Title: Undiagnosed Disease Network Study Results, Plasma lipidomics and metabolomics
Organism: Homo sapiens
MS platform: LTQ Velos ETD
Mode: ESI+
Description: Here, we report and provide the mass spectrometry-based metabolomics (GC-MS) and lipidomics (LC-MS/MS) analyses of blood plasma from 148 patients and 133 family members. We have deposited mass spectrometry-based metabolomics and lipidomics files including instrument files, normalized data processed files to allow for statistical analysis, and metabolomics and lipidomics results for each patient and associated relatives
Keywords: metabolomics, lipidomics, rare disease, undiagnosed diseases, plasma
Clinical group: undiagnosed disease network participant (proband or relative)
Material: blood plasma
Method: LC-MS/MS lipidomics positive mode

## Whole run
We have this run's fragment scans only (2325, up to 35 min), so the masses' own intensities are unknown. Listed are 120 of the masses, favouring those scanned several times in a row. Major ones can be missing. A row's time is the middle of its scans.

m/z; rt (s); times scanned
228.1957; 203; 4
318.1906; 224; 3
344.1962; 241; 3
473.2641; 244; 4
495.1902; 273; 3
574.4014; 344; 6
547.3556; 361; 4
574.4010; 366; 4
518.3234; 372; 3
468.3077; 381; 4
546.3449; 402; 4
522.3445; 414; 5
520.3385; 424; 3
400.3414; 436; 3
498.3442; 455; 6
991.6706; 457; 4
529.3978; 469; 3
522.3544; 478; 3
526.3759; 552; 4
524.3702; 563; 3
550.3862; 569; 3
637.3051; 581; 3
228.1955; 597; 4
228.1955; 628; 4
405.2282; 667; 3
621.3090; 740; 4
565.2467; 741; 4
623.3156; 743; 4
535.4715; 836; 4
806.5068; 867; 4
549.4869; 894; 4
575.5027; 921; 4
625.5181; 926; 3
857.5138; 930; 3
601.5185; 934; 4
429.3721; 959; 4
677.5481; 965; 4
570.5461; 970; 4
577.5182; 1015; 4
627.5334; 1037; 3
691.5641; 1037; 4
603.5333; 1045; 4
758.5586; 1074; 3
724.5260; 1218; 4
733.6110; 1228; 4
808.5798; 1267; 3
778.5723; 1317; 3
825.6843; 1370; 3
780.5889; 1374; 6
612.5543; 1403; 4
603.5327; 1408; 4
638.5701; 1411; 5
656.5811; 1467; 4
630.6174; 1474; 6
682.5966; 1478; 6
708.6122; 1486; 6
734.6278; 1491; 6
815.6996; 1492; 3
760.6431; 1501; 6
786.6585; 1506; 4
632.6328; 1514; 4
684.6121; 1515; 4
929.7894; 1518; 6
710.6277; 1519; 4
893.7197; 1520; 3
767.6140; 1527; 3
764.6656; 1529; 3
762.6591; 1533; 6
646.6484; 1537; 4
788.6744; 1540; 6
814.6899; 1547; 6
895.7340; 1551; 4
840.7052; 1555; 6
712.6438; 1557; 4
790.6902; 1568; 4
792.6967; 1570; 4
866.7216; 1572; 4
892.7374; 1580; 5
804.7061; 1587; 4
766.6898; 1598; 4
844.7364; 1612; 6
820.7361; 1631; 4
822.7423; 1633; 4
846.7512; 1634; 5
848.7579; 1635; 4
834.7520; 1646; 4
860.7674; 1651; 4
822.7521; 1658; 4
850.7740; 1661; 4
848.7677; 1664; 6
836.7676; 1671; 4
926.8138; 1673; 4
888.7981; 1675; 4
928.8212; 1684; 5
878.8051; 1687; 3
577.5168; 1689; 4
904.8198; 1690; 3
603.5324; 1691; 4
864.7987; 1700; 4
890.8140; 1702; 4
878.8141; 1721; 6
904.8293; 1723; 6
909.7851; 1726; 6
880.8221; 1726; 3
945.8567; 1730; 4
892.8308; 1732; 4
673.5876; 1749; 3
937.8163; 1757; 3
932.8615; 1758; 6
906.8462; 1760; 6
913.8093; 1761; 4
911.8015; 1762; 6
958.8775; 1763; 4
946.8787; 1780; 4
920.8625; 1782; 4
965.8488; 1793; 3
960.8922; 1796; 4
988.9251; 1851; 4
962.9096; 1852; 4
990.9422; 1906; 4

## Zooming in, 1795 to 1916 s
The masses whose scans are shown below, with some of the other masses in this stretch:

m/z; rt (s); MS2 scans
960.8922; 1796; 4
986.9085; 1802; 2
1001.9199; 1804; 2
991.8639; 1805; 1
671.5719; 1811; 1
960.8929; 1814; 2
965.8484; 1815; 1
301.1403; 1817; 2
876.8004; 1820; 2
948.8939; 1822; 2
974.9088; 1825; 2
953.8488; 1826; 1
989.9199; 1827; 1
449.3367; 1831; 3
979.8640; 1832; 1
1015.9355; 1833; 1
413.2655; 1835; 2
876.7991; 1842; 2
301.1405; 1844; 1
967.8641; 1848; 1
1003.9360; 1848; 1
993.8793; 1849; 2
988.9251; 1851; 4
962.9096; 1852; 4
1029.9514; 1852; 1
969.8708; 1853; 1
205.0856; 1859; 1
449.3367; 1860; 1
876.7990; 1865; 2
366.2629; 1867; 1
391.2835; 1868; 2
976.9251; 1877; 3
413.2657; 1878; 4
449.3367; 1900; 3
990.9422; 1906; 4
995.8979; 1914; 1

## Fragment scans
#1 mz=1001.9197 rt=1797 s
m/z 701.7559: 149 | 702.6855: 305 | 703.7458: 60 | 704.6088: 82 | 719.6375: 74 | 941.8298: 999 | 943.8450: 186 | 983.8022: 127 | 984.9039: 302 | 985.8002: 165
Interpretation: Ion formula probably C63H121N2O6+. Another ion of the same compound would help confirm this.

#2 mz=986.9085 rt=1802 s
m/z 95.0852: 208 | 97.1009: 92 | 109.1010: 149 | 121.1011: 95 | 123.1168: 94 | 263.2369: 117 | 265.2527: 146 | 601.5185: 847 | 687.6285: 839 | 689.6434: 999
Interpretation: triacylglycerol; TG 60:3; C63H116O6; [M+NH4]+.
Assigned peaks: 689.6434: C45H85O4+; 687.6285: C45H83O4+; 601.5185: C39H69O4+; 265.2527: C18H33O+; 263.2369: C18H31O+; 123.1168: C9H15+; 121.1011: C9H13+; 109.1010: C8H13+; 97.1009: C7H13+; 95.0852: C7H11+

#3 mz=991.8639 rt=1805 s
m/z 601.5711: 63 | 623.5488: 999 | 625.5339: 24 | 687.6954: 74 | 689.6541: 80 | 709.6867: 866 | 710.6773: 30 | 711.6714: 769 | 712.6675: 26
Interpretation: Appears at about the same time as scan 2, and together they fit one molecule, C63H116O6, as [M+NH4]+ there and [M+Na]+ here. That would make the ion C63H116NaO6+.

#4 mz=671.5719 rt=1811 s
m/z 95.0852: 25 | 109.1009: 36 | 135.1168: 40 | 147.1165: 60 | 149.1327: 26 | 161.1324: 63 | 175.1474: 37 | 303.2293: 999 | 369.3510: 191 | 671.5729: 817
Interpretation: Tentatively the lipid CE 18:2 (C45H76O2, [M+Na]+).
Assigned peaks: 671.5729: C45H76NaO2+ precursor; 369.3510: C27H45+; 303.2293: C18H32NaO2+; 161.1324: C12H17+; 147.1165: C11H15+

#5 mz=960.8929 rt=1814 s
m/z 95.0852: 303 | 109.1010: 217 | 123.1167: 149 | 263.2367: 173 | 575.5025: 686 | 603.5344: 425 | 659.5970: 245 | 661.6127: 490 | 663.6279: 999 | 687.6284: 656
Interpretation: [M+NH4]+ of TG 58:2, C61H114O6 (rule-based lipid annotation). Sum composition; the individual chains are not resolved.
Assigned peaks: 687.6284: C45H83O4+; 663.6279: C43H83O4+; 661.6127: C43H81O4+; 659.5970: C43H79O4+; 603.5344: C39H71O4+; 575.5025: C37H67O4+; 263.2367: C18H31O+; 123.1167: C9H15+; 109.1010: C8H13+; 95.0852: C7H11+

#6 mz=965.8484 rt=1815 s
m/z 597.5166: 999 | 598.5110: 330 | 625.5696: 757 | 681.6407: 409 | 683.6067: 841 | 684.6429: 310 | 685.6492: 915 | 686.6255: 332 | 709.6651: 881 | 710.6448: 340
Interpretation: Elutes with scan 5, and the two masses fit one molecule, C61H114O6, as [M+NH4]+ there and [M+Na]+ here. So this ion is probably C61H114NaO6+.

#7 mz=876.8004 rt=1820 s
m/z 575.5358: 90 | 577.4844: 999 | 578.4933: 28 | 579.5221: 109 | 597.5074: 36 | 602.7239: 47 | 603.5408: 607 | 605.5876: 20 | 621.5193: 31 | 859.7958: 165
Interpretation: Ion formula probably C55H106NO6+. Class: Glycerolipids. A better scan would help confirm this.
Assigned peaks: 859.7958: C55H105NO5+•; 577.4844: C36H65O5+

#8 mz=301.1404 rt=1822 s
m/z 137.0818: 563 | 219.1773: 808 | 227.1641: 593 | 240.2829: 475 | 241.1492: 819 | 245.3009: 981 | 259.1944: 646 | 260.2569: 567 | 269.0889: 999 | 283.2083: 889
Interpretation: Ion formula probably C16H22NaO4+. A better scan would help confirm this. Some main peaks are unassigned, so the spectrum may be mixed.

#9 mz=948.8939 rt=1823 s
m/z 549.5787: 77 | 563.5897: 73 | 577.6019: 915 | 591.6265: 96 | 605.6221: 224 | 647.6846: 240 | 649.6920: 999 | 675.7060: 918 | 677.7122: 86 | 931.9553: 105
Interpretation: Ion formula C60H118NO6+; adduct and structure open. A better scan would help confirm this.

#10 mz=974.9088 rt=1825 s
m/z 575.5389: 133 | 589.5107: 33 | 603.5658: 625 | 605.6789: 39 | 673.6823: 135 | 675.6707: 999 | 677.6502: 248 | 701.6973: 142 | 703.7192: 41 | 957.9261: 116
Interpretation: Ion formula C62H120NO6+; adduct and structure open.

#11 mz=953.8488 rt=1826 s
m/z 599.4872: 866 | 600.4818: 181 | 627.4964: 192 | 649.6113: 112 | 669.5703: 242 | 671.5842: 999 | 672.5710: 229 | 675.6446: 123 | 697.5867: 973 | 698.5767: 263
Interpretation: Ion formula probably C60H114NaO6+. Another ion of the same compound would help confirm this.

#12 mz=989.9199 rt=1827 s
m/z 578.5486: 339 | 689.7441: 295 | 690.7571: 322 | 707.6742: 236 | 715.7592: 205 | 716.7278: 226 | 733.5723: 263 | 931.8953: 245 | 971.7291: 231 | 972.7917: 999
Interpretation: Ion formula probably C62H121N2O6+. Another ion of the same compound would help confirm this.

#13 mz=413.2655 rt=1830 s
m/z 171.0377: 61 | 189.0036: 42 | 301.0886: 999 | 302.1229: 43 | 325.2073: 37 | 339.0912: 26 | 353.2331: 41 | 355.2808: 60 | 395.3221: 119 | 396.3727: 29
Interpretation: Ion formula probably C24H38NaO4+. A better scan would help confirm this. Some main peaks are unassigned, so the spectrum may be mixed.

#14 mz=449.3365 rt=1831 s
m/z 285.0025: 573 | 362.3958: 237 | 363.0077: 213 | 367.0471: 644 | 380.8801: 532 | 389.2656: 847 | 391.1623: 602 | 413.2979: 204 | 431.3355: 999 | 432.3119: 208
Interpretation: Ion formula probably C26H45N2O4+. A better scan would help confirm this. Some main peaks are unassigned, so the spectrum may be mixed.

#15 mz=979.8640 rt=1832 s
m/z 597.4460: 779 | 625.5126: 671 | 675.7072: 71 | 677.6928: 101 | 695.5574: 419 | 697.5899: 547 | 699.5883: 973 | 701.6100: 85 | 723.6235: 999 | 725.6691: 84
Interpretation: Ion formula probably C62H116NaO6+.
Assigned peaks: 723.6235: C46H84NaO4+; 701.6100: C45H81O5+; 695.5574: C43H76NaO5+; 597.4460: C36H62NaO5+

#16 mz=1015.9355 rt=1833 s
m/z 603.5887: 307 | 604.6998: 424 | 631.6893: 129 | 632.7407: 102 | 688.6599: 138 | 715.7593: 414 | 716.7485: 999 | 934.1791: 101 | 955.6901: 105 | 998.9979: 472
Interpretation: Ion formula probably C64H123N2O6+. Another ion of the same compound would help confirm this.

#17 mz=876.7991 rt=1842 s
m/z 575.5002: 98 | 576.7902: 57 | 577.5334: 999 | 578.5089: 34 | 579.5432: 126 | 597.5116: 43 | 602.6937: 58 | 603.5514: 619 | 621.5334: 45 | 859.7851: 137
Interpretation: Ion formula C55H106NO6+; adduct and structure open. A better scan would help confirm this. Some main peaks are unassigned, so the spectrum may be mixed.

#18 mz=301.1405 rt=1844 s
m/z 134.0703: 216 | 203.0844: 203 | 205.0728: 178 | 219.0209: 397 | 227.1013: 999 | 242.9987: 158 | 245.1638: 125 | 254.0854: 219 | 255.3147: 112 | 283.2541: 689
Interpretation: Ion formula probably C16H22NaO4+. A better scan would help confirm this. Some main peaks are unassigned, so the spectrum may be mixed.

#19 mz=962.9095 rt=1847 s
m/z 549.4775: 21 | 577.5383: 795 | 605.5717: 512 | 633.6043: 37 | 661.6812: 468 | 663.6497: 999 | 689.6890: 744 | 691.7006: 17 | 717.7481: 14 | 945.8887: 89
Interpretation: Ion formula C61H120NO6+; adduct and structure open. A better scan would help confirm this.

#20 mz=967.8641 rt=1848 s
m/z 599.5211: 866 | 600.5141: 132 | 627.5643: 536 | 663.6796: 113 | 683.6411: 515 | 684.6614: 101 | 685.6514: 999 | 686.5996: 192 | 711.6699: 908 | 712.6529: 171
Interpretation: Ion formula probably C63H115O6+. A better scan would help confirm this.

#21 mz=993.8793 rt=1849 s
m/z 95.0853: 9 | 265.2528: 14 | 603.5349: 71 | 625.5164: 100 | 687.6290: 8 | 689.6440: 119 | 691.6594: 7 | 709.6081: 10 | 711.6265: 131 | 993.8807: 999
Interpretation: Ion formula probably C63H118NaO6+.
Assigned peaks: 993.8807: C63H118NaO6+ precursor; 709.6081: C45H82NaO4+; 687.6290: C45H83O4+; 625.5164: C39H70NaO4+; 603.5349: C39H71O4+; 265.2528: C18H33O+; 95.0853: C7H11+

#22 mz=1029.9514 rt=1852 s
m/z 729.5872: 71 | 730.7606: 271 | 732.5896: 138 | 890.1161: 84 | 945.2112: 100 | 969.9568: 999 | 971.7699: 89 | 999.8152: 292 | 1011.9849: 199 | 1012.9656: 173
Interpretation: Ion formula probably C65H125N2O6+. Another ion of the same compound would help confirm this.

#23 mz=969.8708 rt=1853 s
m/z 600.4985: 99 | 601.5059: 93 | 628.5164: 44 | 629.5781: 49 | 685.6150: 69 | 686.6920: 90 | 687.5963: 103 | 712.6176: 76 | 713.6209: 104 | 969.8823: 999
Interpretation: Ion formula probably C63H115O6+. The selected precursor is its M+2 isotope peak.

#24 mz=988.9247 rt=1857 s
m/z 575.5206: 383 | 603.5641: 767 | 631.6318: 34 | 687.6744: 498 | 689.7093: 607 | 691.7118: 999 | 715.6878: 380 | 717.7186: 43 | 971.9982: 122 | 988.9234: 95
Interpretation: Ion formula probably C63H122NO6+.

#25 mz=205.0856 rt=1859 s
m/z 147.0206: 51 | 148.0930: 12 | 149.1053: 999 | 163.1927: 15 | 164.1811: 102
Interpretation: Ion formula probably C12H13O3+. A better scan would help confirm this. Some main peaks are unassigned, so the spectrum may be mixed.

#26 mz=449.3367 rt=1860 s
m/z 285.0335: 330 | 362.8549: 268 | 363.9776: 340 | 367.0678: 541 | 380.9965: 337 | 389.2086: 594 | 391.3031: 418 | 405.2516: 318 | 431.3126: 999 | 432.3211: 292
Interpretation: Ion formula probably C26H45N2O4+. A better scan would help confirm this. Some main peaks are unassigned, so the spectrum may be mixed.

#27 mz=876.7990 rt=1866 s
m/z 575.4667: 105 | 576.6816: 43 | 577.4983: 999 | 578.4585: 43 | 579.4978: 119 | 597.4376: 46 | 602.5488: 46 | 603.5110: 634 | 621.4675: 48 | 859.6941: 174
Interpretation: Ion formula probably C55H106NO6+. Some main peaks are unassigned, so the spectrum may be mixed.

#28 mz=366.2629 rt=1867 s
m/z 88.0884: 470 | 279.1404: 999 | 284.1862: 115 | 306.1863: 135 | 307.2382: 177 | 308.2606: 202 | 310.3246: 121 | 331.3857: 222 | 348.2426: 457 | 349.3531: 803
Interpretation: Ion formula probably C21H36NO4+. Some main peaks are unassigned, so the spectrum may be mixed.

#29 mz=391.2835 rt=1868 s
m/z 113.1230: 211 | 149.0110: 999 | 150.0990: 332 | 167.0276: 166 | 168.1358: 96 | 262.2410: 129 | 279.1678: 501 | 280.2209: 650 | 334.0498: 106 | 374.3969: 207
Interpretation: Ion formula C24H39O4+; adduct and structure open. A better scan would help confirm this. Some main peaks are unassigned, so the spectrum may be mixed.

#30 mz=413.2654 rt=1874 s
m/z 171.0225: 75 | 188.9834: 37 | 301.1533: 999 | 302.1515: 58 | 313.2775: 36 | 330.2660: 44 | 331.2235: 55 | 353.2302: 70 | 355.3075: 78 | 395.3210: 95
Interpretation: Ion formula probably C24H38NaO4+. Another ion of the same compound would help confirm this. Some main peaks are unassigned, so the spectrum may be mixed.

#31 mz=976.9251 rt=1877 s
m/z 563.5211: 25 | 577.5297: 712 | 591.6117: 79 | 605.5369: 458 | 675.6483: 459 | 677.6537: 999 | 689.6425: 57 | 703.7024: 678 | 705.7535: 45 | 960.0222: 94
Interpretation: Ion formula probably C62H122NO6+.

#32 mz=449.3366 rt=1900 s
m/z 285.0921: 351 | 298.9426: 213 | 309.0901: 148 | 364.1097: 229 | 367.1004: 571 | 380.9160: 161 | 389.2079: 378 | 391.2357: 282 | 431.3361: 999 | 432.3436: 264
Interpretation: Ion formula probably C26H45N2O4+. A better scan would help confirm this. Some main peaks are unassigned, so the spectrum may be mixed.

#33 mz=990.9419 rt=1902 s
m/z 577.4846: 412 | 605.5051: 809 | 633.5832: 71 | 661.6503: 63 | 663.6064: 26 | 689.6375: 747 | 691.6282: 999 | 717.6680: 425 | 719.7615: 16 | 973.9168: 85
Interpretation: Ion formula C63H124NO6+; adduct and structure open.

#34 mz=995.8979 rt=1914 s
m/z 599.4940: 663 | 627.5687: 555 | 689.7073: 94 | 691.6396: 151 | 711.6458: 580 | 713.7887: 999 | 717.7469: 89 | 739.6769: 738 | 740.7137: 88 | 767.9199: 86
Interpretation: Ion formula probably C63H120NaO6+.
Assigned peaks: 739.6769: C46H91O6+; 717.7469: C49H97O2+; 713.7887: C51H101+

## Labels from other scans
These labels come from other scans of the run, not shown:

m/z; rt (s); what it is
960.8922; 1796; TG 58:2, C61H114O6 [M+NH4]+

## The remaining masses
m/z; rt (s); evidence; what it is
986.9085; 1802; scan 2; TG 60:3, C63H116O6 [M+NH4]+
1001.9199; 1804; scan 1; tentatively C63H121N2O6+
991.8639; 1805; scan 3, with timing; probably [M+Na]+ of the molecule that gives 986.9085 (TG 60:3)
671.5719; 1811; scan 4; tentatively CE 18:2, C45H76O2 [M+Na]+
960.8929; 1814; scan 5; TG 58:2, C61H114O6 [M+NH4]+
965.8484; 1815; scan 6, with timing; probably [M+Na]+ of the molecule that gives 960.8929 (TG 58:2)
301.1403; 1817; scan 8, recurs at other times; tentatively C16H22NaO4+ (the spectrum may be mixed) (perhaps background, or a peak's tail)
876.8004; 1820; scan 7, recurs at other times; tentatively C55H106NO6+ (perhaps background, or a peak's tail)
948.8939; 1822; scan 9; probably C60H118NO6+
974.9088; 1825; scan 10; probably C62H120NO6+
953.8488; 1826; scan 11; tentatively C60H114NaO6+
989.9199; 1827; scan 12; tentatively C62H121N2O6+
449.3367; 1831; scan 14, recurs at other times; tentatively C26H45N2O4+ (the spectrum may be mixed) (perhaps background, or a peak's tail)
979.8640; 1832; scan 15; tentatively C62H116NaO6+
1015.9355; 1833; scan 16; tentatively C64H123N2O6+
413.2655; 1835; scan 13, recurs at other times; tentatively C24H38NaO4+ (the spectrum may be mixed) (perhaps background, or a peak's tail)
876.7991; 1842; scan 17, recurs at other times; probably C55H106NO6+ (the spectrum may be mixed) (perhaps background, or a peak's tail)
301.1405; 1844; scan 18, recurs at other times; tentatively C16H22NaO4+ (the spectrum may be mixed) (perhaps background, or a peak's tail)
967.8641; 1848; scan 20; tentatively C63H115O6+
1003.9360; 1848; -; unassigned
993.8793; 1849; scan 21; tentatively C63H118NaO6+
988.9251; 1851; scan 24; tentatively C63H122NO6+
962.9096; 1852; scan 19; probably C61H120NO6+
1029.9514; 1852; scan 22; tentatively C65H125N2O6+
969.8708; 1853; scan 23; perhaps an isotope peak of C63H115O6+
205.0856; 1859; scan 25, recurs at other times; tentatively C12H13O3+ (the spectrum may be mixed) (perhaps background, or a peak's tail)
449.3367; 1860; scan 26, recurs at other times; tentatively C26H45N2O4+ (the spectrum may be mixed) (perhaps background, or a peak's tail)
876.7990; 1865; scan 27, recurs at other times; tentatively C55H106NO6+ (the spectrum may be mixed) (perhaps background, or a peak's tail)
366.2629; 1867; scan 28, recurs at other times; tentatively C21H36NO4+ (the spectrum may be mixed) (perhaps background, or a peak's tail)
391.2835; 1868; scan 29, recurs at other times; probably C24H39O4+ (the spectrum may be mixed) (perhaps background, or a peak's tail)
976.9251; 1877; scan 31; tentatively C62H122NO6+
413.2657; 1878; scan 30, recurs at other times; tentatively C24H38NaO4+ (the spectrum may be mixed) (perhaps background, or a peak's tail)
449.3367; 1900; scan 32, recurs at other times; tentatively C26H45N2O4+ (the spectrum may be mixed) (perhaps background, or a peak's tail)
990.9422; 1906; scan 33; probably C63H124NO6+
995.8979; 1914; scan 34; tentatively C63H120NaO6+

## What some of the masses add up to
- At 1802 s, 2 masses probably come from one molecule, TG 60:3 (C63H116O6): 986.9085 [M+NH4]+ and 991.8639 [M+Na]+.
- At 1814 s, 2 masses probably come from one molecule, TG 58:2 (C61H114O6): 960.8929 [M+NH4]+ and 965.8484 [M+Na]+.